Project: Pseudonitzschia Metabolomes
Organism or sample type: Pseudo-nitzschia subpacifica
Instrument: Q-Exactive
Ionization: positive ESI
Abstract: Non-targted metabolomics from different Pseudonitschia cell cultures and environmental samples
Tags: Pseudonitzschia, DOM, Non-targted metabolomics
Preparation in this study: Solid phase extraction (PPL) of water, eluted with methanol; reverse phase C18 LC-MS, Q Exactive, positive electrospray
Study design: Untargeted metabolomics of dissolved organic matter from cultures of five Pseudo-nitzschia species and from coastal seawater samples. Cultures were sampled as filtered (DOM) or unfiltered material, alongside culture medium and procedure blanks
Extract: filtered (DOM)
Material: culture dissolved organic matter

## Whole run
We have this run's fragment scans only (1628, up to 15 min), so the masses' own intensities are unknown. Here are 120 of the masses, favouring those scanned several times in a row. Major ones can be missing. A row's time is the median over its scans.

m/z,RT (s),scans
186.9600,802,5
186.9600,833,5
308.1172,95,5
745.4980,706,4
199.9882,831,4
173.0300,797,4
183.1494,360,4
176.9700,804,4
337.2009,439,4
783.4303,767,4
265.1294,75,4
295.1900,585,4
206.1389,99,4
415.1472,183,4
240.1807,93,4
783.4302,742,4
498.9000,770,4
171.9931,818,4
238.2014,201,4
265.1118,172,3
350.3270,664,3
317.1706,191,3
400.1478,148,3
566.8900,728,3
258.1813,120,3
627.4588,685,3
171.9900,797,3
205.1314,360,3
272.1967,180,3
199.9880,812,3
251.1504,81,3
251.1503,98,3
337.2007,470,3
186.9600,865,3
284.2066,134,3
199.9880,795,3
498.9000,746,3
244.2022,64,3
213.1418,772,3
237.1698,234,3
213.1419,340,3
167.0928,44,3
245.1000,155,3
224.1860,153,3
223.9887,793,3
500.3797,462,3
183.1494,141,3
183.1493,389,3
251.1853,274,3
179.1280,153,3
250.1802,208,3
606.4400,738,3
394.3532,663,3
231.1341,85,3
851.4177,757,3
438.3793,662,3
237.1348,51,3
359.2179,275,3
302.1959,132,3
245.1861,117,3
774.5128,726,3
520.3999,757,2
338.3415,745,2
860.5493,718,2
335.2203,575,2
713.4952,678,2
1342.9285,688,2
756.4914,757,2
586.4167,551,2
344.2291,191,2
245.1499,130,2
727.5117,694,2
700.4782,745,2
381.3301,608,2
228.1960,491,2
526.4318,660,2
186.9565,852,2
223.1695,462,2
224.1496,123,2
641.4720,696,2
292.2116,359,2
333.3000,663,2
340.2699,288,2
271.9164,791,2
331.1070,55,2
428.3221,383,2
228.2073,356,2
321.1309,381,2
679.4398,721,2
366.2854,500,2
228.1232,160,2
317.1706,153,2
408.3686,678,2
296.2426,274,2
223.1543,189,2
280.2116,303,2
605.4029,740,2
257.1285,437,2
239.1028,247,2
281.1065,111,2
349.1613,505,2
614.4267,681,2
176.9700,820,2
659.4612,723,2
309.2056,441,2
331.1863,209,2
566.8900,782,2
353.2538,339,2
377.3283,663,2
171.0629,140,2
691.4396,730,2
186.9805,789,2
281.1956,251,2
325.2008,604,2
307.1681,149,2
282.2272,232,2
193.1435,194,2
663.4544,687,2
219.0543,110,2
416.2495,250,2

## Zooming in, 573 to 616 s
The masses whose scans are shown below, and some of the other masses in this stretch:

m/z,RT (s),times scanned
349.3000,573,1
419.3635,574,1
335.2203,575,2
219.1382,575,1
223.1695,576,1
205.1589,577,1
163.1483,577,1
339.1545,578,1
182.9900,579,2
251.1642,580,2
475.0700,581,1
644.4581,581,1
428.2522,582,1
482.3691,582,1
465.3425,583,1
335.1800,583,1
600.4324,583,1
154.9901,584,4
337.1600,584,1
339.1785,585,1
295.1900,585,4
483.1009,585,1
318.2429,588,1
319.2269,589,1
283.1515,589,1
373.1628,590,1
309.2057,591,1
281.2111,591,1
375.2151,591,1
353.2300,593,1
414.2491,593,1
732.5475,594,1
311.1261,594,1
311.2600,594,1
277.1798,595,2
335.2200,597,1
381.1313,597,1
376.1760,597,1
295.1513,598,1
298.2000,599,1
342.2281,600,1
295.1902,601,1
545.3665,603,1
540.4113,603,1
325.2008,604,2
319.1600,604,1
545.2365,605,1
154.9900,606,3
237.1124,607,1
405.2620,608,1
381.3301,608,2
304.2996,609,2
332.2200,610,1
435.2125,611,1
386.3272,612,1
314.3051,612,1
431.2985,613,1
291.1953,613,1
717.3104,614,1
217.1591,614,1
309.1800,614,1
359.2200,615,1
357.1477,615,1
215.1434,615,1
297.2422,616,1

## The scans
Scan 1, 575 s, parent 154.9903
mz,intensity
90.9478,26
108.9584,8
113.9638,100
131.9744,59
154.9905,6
Reads as inorganic or metal-containing ion. (p = 0.80)

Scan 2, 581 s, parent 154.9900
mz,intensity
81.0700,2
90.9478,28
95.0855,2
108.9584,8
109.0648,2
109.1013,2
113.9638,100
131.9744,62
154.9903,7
Likely iron adduct ion: FeC4H7N2O+. (p = 0.92)

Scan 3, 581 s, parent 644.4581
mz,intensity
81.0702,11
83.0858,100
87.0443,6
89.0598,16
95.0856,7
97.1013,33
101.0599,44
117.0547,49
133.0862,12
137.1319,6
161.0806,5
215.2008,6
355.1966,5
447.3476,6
Tentative composition C31H66NO12+. The call may need more than this one scan. (p = 0.69)

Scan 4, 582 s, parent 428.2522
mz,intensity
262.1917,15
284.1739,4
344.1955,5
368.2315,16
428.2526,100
Precursor loses C2H4O2 to 368.2315. Assigned ions: 368.2315 C20H31N3NaO2+, 344.1955 C17H27N3NaO3+, 284.1739 C15H23N3NaO+, 262.1917 C15H24N3O+. C22H35N3NaO4+; most likely C22H35N3O4 as [M+Na]+. No structure assigned. (p = 0.80)

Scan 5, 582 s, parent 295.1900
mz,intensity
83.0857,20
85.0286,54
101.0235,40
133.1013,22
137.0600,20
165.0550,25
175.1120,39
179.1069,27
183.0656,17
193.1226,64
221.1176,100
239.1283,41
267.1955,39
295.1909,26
Precursor loses CO to 267.1955, C4H8 to 239.1283. C17H27O4+; most likely C17H26O4 as [M+H]+. No structure assigned. (p = 0.84)

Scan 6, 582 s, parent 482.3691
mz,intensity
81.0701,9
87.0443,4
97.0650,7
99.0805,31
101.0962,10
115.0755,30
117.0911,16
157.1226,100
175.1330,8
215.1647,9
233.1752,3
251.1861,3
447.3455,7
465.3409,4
Fragment formulas: 157.1226 C9H17O2+, 117.0911 C6H13O2+, 115.0755 C6H11O2+, 101.0962 C6H13O+, 99.0805 C6H11O+, 81.0701 C6H9+. C24H52NO8+; most likely C24H48O8 as [M+NH4]+. No structure assigned. (p = 0.99).
Chance of each structure for C24H48O8 [M+NH4]+:
  C=CCOCC(C)OCC(C)OCC(C)OCC(C)OCC(C)OCC(C)OCC(C)O (in silico) 0.16
  1,5,9,13,17,21,25,29-octaoxacyclodotriacontane, C1COCCCOCCCOCCCOCCCOCCCOCCCOCCCOC1 0.05
  CCC(C)(C)C(=O)OCCCOCCCOCCCOCCCOCCCOCCCO 0.05
  not listed 0.74

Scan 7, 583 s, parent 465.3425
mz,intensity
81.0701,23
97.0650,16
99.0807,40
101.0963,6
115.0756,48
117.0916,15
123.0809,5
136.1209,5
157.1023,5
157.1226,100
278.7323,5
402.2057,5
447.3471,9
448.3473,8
Elutes with scan 6, and together they fit one molecule, C24H48O8, as [M+NH4]+ there and [M+H]+ here. So this ion is probably C24H49O8+.
Chance of each structure for C24H48O8 [M+H]+:
  C=CCOCC(C)OCC(C)OCC(C)OCC(C)OCC(C)OCC(C)OCC(C)O (in silico) 0.16
  CCC(C)(C)C(=O)OCC(C)OCC(C)OCC(C)OCC(C)OCC(C)OCC(C)O 0.03
  not listed 0.81

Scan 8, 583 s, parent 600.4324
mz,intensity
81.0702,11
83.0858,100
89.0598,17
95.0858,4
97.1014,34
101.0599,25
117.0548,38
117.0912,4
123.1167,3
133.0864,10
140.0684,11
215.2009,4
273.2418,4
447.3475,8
Tentative composition C29H62NO11+. The call may need more than this one scan. (p = 0.54)

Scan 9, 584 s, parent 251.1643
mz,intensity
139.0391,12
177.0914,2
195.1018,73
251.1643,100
Precursor loses C4H8 to 195.1018. Peaks explained: 195.1018 C11H15O3+, 139.0391 C7H7O3+. [M+H]+ of C15H22O3; best candidate, uncertain: 3,5-Di-Tert-Butyl-4-Hydroxybenzoic Acid, CC(C)(C)c1cc(C(=O)O)cc(C(C)(C)C)c1O. (p = 0.57). Class: Benzene and substituted derivatives.
Chance of each structure for C15H22O3 [M+H]+:
  3,5-Di-Tert-Butyl-4-Hydroxybenzoic Acid, CC(C)(C)c1cc(C(=O)O)cc(C(C)(C)C)c1O 0.57
  not listed 0.43

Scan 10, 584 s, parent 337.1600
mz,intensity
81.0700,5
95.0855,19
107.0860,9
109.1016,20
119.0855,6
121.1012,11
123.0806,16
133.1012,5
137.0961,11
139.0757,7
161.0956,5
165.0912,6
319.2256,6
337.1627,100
Tentative composition C13H25N2O8+. The call may need more than this one scan. (p = 0.59)

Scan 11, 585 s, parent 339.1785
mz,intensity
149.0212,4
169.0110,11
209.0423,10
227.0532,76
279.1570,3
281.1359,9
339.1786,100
Assigned ions: 227.0532 C8H12NaO6+, 209.0423 C8H10NaO5+, 169.0110 C5H6NaO5+. C16H28NaO6+; most likely C16H28O6 as [M+Na]+. No structure assigned. (p = 0.93)

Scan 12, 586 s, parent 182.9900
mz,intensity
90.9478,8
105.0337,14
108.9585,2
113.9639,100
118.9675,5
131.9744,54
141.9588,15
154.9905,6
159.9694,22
Reads as inorganic or metal-containing ion. (p = 0.80)

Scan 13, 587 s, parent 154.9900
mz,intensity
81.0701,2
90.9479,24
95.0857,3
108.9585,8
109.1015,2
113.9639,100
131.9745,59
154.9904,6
Likely iron adduct ion: FeC4H7N2O+. (p = 0.92)

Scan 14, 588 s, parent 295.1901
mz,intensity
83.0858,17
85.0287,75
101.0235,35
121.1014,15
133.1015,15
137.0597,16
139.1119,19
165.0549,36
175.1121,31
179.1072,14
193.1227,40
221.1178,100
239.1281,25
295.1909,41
Precursor loses C4H8 to 239.1281. Peaks explained: 221.1178 C13H17O3+, 85.0287 C4H5O2+. C17H27O4+; most likely C17H26O4 as [M+H]+. No structure assigned. (p = 0.85)

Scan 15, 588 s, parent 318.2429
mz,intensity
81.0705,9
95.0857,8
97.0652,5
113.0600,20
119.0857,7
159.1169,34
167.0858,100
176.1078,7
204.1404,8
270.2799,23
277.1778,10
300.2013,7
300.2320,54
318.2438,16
Fragments: 300.2320 C20H30NO+, 167.0858 C13H11+, 159.1169 C12H15+. The ion is C20H32NO2+. (p = 0.99).
Chance of each structure for C20H31NO2 [M+H]+:
  17beta-Hydroxy-4,17-dimethyl-4-azaandrost-5-en-3-one, CN1C(=O)CCC2(C)C1=CCC1C2CCC2(C)C1CCC2(C)O 0.17
  CN1C(=O)CCC2C3CC=C4CC(O)CCC4(C)C3CCC21C 0.04
  not listed 0.79

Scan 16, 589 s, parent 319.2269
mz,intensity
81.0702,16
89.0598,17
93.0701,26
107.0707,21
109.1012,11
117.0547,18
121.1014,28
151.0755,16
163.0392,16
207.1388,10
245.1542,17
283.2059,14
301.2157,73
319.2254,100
The ion is C20H31O3+. (p = 1.00)

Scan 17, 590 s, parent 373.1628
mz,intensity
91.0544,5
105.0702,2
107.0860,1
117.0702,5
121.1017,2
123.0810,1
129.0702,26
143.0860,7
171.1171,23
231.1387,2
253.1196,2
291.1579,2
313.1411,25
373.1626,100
C19H26NaO6+; most likely C19H26O6 as [M+Na]+. No structure assigned. (p = 0.93)

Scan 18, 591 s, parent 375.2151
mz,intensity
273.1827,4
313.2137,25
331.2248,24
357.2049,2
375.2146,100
Assigned product ions: 331.2248 C19H32NaO3+, 313.2137 C19H30NaO2+, 273.1827 C16H26NaO2+. C20H32NaO5+; most likely C20H32O5 as [M+Na]+. No structure assigned. (p = 0.96).
Chance of each structure for C20H32O5 [M+Na]+:
  Neorustmicin D, CCC1OC(=O)C(C)C(O)C(=O)CC(C)=CC(C)C(O)C(C)=CC1C 0.16
  Narbonolide, CCC1OC(=O)C(C)C(=O)C(C)C(O)C(C)CC(C)C(=O)C=CC1C 0.08
  Neorustmicin C, CCC1OC(=O)C(C)C(O)C(C)=CC(=O)CC(C)C(O)C(C)=CC1C 0.07
  not listed 0.69

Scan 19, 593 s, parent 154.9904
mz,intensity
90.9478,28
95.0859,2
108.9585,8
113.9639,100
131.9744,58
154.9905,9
Likely iron adduct ion: FeC4H7N2O+. (p = 0.92)

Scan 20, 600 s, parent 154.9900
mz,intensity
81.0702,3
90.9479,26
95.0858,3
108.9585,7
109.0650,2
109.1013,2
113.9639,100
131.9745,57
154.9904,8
Likely iron adduct ion: FeC4H7N2O+. (p = 0.92)

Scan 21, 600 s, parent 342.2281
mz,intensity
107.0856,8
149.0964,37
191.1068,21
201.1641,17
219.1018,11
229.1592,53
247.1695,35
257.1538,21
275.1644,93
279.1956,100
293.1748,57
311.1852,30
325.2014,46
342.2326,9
The ion is C18H32NO5+. (p = 1.00)

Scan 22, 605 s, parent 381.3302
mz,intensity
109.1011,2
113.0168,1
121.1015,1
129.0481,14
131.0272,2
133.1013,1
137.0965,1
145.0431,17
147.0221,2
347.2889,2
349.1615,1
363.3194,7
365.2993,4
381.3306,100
Precursor loses H2O to 363.3194. By mass alone: 133.1013 C10H13+, 121.1015 C9H13+, 109.1011 C8H13+. No confident formula. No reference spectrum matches.

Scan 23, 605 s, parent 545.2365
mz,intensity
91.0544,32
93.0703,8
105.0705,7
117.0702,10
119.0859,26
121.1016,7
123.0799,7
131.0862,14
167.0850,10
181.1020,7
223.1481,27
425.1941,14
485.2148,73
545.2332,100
Precursor loses C2H4O2 to 485.2148. Assigned product ions: 485.2148 C25H34NaO8+, 223.1481 C17H19+, 119.0859 C9H11+, 91.0544 C7H7+. C27H38NaO10+; most likely C27H38O10 as [M+Na]+. No structure assigned. (p = 0.90)

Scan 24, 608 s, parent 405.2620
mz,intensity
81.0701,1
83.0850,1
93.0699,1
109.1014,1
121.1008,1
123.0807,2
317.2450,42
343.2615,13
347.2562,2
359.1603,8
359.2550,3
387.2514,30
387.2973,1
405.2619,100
Assigned product ions: 387.2514 C22H36NaO4+, 343.2615 C21H36NaO2+, 317.2450 C19H34NaO2+. C22H38NaO5+; most likely C22H38O5 as [M+Na]+. No structure assigned. (p = 0.95)

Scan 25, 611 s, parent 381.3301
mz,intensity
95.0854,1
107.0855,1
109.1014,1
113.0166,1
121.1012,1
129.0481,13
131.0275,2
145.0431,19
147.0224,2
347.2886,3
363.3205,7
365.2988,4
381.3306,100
Precursor loses H2O to 363.3205. By mass alone: 121.1012 C9H13+, 95.0854 C7H11+. No confident formula. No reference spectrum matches.

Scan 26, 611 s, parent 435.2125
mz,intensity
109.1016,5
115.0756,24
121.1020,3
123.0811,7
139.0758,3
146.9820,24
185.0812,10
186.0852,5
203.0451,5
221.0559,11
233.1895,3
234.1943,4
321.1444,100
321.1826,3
C18H37NaO8P+; most likely C18H37O8P as [M+Na]+. No structure assigned. (p = 0.95). Class: Organic phosphoric acids and derivatives.
Chance of each structure for C18H37O8P [M+Na]+:
  bis(2-butoxyethyl) 2-(4-oxobutoxy)ethyl phosphate, CCCCOCCOP(=O)(OCCOCCCC)OCCOCCCC=O 0.11
  CCCCOCCOP(=O)(OCCOCCCC)OCCOC(=O)CCC (in silico) 0.08
  CCCCOCCOP(=O)(OCCOCCCC)OCCOC(=O)C(C)C (in silico) 0.03
  not listed 0.78

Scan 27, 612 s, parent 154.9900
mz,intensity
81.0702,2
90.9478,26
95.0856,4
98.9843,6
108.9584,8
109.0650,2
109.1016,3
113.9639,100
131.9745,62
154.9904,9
Reads as inorganic or metal-containing ion. (p = 0.80)

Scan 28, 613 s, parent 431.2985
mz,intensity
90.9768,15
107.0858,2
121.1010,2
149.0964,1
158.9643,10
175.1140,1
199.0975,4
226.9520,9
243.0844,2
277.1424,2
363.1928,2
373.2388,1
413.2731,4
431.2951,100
By mass alone: 149.0964 C10H13O+, 121.1010 C9H13+, 107.0858 C8H11+. No confident formula. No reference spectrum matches.

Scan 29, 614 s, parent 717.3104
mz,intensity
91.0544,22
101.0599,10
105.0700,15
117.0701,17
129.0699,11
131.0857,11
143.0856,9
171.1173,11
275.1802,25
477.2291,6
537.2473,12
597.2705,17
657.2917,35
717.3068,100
Precursor loses C6H12O6 to 537.2473. By mass alone: 171.1173 C13H15+, 129.0699 C10H9+, 117.0701 C9H9+, 105.0700 C8H9+, 91.0544 C7H7+. Commonly read as 91.0544 (benzyl or tropylium), though other structures fit. Ranked ion formulas (unconfirmed): C37H49O14+ 0.24; C35H50NaO14+ 0.09. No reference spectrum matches.

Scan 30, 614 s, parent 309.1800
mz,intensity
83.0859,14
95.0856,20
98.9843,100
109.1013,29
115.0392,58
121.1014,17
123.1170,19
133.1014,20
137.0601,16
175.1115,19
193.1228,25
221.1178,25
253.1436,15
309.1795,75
By mass alone: 133.1014 C10H13+, 123.1170 C9H15+, 115.0392 C5H7O3+, 109.1013 C8H13+, 95.0856 C7H11+. No confident formula. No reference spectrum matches.

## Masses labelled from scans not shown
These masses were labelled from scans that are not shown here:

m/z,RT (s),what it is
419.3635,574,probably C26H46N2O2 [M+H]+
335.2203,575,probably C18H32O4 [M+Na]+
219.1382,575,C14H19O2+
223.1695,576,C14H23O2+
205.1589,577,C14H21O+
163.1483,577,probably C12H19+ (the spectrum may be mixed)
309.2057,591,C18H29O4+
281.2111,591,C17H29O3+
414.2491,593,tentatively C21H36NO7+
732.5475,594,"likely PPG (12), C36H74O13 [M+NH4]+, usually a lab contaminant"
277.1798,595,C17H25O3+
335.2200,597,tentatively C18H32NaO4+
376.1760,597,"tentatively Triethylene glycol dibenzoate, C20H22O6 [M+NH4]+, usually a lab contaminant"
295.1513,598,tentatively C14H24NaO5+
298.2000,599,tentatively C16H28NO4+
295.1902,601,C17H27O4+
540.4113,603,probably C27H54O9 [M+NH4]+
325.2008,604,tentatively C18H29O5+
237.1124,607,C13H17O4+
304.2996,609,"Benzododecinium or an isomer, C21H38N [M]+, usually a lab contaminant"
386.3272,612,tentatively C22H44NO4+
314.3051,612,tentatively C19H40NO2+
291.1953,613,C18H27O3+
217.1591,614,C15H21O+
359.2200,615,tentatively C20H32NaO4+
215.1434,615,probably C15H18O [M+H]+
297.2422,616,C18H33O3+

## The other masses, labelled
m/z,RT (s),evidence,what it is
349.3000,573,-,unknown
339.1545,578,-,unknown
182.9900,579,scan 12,probably an inorganic or metal-containing ion
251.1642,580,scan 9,"tentatively 3,5-Di-Tert-Butyl-4-Hydroxybenzoic Acid, C15H22O3 [M+H]+, usually a lab contaminant"
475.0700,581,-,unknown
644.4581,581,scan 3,tentatively C31H66NO12+
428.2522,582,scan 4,probably C22H35N3O4 [M+Na]+
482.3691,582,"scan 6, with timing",probably [M+NH4]+ of the molecule that gives 465.3425 (C24H48O8)
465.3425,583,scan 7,probably C24H48O8 [M+H]+
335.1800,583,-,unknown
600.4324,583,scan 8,tentatively C29H62NO11+
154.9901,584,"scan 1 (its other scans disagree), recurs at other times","probably an inorganic or metal-containing ion (perhaps background, or a peak's tail)"
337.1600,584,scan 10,tentatively C13H25N2O8+
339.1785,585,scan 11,probably C16H28O6 [M+Na]+
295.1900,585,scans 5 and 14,probably C17H26O4 [M+H]+
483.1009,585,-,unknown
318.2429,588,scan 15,C20H32NO2+
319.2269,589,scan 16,C20H31O3+
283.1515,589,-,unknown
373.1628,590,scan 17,probably C19H26O6 [M+Na]+
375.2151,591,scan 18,probably C20H32O5 [M+Na]+
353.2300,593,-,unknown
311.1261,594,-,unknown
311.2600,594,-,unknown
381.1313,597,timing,"probably [M+Na]+ of the molecule that gives 376.1760 (tentatively Triethylene glycol dibenzoate), usually a lab contaminant"
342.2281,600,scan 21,C18H32NO5+
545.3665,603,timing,probably [M+Na]+ of the molecule that gives 540.4113 (C27H54O9)
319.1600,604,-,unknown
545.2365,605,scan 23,probably C27H38O10 [M+Na]+
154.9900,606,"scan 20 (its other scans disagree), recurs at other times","probably an iron adduct ion (perhaps background, or a peak's tail)"
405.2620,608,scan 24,probably C22H38O5 [M+Na]+
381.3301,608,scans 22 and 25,unknown
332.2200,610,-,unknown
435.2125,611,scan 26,probably C18H37O8P [M+Na]+
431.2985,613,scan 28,unknown
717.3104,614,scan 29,unknown
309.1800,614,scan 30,unknown
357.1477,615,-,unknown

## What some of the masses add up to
- At 583 s, 2 masses probably come from one molecule, C24H48O8: 465.3425 [M+H]+ and 482.3691 [M+NH4]+.
- At 597 s, 2 masses probably come from one molecule, tentatively Triethylene glycol dibenzoate (C20H22O6), usually a lab contaminant: 376.1760 [M+NH4]+ and 381.1313 [M+Na]+.
- At 603 s, 2 masses probably come from one molecule, C27H54O9: 540.4113 [M+NH4]+ and 545.3665 [M+Na]+.